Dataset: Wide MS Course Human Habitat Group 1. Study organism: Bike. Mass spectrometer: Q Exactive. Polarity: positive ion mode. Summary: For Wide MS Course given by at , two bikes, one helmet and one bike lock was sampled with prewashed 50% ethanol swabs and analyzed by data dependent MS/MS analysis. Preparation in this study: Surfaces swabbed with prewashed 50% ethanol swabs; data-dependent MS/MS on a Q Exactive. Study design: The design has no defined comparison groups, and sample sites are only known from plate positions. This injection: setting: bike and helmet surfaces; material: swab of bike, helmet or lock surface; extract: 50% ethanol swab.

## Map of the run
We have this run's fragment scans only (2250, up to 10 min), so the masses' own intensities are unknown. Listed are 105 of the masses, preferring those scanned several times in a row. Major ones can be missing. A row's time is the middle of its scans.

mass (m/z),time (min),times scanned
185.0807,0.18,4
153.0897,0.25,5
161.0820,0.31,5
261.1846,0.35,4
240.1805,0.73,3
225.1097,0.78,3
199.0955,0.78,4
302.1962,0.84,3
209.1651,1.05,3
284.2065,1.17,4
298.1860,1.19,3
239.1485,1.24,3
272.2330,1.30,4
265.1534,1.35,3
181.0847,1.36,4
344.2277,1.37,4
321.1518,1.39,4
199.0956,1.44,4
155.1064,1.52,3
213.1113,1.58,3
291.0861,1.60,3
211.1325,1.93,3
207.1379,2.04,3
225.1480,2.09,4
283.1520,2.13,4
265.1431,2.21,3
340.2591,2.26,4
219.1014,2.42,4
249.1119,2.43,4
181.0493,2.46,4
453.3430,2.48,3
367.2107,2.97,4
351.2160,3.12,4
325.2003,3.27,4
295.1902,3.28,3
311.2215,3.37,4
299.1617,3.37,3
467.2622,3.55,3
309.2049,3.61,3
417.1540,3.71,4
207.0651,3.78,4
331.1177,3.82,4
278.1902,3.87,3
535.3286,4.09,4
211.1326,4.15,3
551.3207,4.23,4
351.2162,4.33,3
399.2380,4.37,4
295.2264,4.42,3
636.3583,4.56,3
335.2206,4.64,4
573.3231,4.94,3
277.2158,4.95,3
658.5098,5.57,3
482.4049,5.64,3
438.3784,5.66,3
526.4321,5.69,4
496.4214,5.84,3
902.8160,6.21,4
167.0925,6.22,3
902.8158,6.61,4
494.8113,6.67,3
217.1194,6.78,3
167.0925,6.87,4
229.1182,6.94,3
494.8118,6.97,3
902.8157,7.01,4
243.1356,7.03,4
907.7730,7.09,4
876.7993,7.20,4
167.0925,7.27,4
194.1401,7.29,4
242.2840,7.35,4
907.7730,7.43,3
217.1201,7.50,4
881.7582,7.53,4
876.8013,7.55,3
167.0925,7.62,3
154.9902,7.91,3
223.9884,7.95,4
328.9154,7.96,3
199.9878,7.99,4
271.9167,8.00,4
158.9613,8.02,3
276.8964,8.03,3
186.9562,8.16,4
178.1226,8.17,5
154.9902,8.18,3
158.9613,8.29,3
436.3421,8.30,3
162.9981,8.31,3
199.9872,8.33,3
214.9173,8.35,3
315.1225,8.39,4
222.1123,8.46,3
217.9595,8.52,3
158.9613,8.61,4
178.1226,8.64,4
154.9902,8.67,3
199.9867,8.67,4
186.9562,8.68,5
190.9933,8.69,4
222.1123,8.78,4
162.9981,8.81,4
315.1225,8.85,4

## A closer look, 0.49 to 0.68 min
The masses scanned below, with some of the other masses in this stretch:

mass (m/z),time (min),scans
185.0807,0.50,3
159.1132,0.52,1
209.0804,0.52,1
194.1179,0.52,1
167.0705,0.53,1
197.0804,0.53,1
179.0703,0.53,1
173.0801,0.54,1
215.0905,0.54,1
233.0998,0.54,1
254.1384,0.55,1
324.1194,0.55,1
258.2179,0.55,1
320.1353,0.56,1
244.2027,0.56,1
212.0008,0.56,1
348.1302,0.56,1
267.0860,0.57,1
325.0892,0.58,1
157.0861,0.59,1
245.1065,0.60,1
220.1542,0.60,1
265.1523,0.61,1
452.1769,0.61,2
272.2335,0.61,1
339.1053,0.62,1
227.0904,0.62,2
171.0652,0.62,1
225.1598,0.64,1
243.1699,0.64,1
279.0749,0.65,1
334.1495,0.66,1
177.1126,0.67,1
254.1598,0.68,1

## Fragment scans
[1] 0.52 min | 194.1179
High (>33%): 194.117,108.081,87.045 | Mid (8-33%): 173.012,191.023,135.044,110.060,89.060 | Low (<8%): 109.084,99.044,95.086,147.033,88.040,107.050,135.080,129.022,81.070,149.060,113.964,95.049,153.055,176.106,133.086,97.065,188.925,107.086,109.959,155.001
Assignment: Neutral losses: C3H9N to 135.044. Best ion formula, uncertain: C11H16NO2+. This scan alone may not settle the call. Confidence 0.89.

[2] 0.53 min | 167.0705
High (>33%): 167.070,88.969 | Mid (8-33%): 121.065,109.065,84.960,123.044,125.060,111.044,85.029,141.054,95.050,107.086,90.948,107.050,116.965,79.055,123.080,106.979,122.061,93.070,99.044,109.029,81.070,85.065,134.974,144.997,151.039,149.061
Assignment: Neutral losses: C2H2O to 125.060, CH2O2 to 121.065, C2H4O2 to 107.050, C2H2O3 to 93.070. Ion formula C9H11O3+; adduct and structure open. Confidence 0.95.

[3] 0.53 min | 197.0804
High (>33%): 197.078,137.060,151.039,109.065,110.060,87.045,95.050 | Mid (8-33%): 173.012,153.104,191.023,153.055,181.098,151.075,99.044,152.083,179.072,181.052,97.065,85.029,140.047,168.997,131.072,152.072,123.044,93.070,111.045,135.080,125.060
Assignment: Neutral losses: CH2O2 to 151.075, C2H6O to 151.039, C2H4O2 to 137.060. Low-mass fragments fit 153.055 C8H9O3+, 109.065 C7H9O+, 99.044 C5H7O2+, 95.050 C6H7O+, 87.045 C4H7O2+. Formula candidates: C10H13O4+, score 0.88. If right, neutral C10H12O4, [M+H]+.

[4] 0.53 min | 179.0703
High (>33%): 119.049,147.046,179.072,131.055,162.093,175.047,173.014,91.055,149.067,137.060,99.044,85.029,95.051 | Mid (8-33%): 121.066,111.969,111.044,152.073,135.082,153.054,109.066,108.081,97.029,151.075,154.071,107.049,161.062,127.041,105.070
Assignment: Neutral losses: CO to 151.075, C2H2O to 137.060, C2H4O2 to 119.049, C2H2O3 to 105.070. Ion formula C10H11O3+; adduct and structure open.

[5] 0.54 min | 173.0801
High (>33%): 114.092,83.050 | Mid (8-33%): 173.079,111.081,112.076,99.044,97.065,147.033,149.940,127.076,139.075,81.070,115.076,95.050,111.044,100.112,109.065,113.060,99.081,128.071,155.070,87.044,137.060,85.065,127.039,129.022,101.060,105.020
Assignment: Neutral losses: CH2O2 to 127.076, C2H4O2 to 113.060, CH2O2 + H2O to 109.065, C2H2O3 to 99.081. Best ion formula, uncertain: C8H13O4+. This scan alone may not settle the call. Confidence 0.78.

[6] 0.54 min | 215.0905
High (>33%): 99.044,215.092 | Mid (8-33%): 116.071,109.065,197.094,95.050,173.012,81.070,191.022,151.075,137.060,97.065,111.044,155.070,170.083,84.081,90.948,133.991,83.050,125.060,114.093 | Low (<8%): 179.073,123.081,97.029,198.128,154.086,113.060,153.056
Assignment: Neutral losses: C2H4O2 to 155.070, CH2O2 + H2O to 151.075. Low-mass fragments fit 109.065 C7H9O+, 99.044 C5H7O2+, 97.065 C6H9O+, 95.050 C6H7O+, 81.070 C6H9+.

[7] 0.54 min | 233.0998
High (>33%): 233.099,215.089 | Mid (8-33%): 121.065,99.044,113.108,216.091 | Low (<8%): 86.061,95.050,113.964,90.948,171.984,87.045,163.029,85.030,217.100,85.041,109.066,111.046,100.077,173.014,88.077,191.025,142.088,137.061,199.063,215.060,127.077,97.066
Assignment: Neutral losses: H2O to 215.089. Low-mass fragments fit 121.065 C8H9O+, 113.108 C6H13N2+, 95.050 C6H7O+, 86.061 C4H8NO+.

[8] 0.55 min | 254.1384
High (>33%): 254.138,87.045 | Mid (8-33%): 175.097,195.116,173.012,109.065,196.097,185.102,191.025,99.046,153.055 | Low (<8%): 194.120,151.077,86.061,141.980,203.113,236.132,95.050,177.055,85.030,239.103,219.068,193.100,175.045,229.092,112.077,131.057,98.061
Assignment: Best ion formula, uncertain: C13H20NO4+.

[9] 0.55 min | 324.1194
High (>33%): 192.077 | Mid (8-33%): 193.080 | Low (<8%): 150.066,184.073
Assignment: Formula candidates: C14H18N3O6+, score 0.11.

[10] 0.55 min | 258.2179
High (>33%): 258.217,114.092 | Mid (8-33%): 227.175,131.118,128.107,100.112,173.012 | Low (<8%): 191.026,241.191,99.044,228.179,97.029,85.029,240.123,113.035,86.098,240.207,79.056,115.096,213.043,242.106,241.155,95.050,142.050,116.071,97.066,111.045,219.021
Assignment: Neutral losses: CH5N to 227.175. Best ion formula, uncertain: C13H28N3O2+. Confidence 0.59.
Possible structures for C13H27N3O2 [M+H]+ (probability):
- 15% N-(4-acetamidobutyl)-6-(methylamino)hexanamide, CNCCCCCC(=O)NCCCCNC(C)=O
- 4% 6-[6-(methylamino)hexanoylamino]hexanamide, CNCCCCCC(=O)NCCCCCC(N)=O
- 81% other

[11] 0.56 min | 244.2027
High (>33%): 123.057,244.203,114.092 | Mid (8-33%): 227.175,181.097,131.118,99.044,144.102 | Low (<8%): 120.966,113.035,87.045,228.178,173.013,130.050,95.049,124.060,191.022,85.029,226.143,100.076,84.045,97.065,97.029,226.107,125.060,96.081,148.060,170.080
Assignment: Low-mass fragments fit 131.118 C6H15N2O+, 114.092 C6H12NO+, 99.044 C5H7O2+, 87.045 C4H7O2+.

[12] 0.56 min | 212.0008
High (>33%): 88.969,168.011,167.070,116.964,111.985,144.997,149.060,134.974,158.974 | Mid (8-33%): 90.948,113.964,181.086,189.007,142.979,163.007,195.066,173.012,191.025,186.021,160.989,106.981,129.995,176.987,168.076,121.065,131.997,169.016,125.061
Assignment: Reads as iron adduct ion (FeC7H10NO3+). Confidence 0.93.

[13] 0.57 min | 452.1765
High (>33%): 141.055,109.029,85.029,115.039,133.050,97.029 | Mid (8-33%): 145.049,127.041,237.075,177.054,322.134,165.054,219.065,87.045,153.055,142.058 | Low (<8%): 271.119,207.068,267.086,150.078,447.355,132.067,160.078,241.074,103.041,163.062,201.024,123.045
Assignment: C18H30NO12+; most likely C18H26O12 as [M+NH4]+. No structure assigned. Confidence 0.98.

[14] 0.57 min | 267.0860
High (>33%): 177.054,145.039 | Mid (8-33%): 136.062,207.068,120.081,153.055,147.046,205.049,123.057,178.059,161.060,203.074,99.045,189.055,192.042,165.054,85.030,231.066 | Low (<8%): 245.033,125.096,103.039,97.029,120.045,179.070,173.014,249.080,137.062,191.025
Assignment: Low-mass fragments fit 153.055 C8H9O3+, 136.062 C5H6N5+, 125.096 C8H13O+, 120.081 C8H10N+, 99.045 C5H7O2+. Possible markers: 136.062 (protonated adenine), 120.081 (phenylalanine immonium).

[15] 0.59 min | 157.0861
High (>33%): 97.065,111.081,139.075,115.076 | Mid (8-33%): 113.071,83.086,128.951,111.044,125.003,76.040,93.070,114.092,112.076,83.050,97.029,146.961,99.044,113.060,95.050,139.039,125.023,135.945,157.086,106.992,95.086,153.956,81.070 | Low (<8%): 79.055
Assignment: Ion formula C8H13O3+; adduct and structure open. Confidence 0.99.

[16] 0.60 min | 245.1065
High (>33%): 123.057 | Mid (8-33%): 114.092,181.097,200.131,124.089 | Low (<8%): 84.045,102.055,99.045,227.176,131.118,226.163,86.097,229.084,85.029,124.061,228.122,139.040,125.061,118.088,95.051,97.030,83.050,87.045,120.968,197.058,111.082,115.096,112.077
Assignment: Possibly a dimer of the ion at 123.057. Low-mass fragments fit 131.118 C6H15N2O+, 114.092 C6H12NO+, 102.055 C4H8NO2+, 99.045 C5H7O2+, 84.045 C4H6NO+.

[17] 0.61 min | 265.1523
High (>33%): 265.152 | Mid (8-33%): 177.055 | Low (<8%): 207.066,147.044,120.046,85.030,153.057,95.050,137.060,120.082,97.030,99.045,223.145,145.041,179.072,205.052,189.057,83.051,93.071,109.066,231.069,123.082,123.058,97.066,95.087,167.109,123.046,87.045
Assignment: Ion formula C12H22N2NaO3+; adduct and structure open. Another ion of the same compound would help confirm this.

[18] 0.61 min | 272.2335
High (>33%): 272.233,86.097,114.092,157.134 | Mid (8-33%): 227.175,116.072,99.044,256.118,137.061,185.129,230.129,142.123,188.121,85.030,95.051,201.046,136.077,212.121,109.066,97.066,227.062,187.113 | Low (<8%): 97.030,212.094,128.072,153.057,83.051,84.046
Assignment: Neutral losses: C2H7N to 227.175. Low-mass fragments fit 157.134 C8H17N2O+, 142.123 C8H16NO+, 114.092 C6H12NO+, 99.044 C5H7O2+, 86.097 C5H12N+. Possible markers: 86.097 (leucine or isoleucine immonium).

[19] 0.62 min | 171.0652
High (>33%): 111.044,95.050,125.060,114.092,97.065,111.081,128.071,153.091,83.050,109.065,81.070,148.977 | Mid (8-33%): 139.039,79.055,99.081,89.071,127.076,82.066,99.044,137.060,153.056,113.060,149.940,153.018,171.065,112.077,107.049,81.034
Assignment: Ion formula C8H11O4+; adduct and structure open. Confidence 1.00.

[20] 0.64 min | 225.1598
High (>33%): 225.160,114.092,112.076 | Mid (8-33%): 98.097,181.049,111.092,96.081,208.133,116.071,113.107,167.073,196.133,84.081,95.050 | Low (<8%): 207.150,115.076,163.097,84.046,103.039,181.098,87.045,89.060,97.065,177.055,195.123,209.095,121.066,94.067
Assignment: Best ion formula, uncertain: C12H21N2O2+. Confidence 0.83.

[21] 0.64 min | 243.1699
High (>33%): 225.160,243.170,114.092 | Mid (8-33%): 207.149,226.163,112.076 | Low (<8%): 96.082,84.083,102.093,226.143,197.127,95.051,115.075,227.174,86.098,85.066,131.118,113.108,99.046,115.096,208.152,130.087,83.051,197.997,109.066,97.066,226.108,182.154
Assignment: Ion formula C12H23N2O3+; adduct and structure open. Confidence 0.99.

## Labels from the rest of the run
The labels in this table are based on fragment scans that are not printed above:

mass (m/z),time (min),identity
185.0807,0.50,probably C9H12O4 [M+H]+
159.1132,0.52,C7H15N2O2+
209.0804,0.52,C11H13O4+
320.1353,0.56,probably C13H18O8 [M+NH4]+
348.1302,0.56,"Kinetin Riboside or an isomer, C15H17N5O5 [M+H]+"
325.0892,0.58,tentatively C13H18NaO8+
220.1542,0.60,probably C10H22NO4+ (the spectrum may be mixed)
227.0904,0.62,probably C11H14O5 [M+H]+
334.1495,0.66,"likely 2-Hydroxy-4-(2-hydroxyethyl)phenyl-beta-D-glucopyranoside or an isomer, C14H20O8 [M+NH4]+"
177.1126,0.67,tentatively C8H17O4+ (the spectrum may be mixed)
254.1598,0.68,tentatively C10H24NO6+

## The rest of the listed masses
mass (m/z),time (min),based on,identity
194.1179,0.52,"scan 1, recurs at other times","tentatively C11H16NO2+ (perhaps background, or a peak's tail)"
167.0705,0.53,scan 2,C9H11O3+
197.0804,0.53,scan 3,unassigned
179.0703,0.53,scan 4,probably C10H11O3+
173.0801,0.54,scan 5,tentatively C8H13O4+
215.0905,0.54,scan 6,unassigned
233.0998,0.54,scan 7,unassigned
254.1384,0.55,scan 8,tentatively C13H20NO4+
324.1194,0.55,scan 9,unassigned
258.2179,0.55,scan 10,tentatively C13H28N3O2+
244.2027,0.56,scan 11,unassigned
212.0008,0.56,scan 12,probably an iron adduct ion
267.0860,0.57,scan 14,unassigned
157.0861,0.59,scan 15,C8H13O3+
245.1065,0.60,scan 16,unassigned
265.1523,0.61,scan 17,probably C12H22N2NaO3+
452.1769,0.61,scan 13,probably C18H26O12 [M+NH4]+
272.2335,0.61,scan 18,unassigned
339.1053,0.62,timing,probably [M+Na]+ of the molecule that gives 334.1495 (C14H20O8)
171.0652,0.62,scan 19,C8H11O4+
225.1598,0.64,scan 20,tentatively C12H21N2O2+
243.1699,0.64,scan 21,C12H23N2O3+
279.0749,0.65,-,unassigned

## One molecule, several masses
- At 0.66 min, 2 masses probably come from one molecule, likely 2-Hydroxy-4-(2-hydroxyethyl)phenyl-beta-D-glucopyranoside or an isomer (C14H20O8): 334.1495 [M+NH4]+ and 339.1053 [M+Na]+.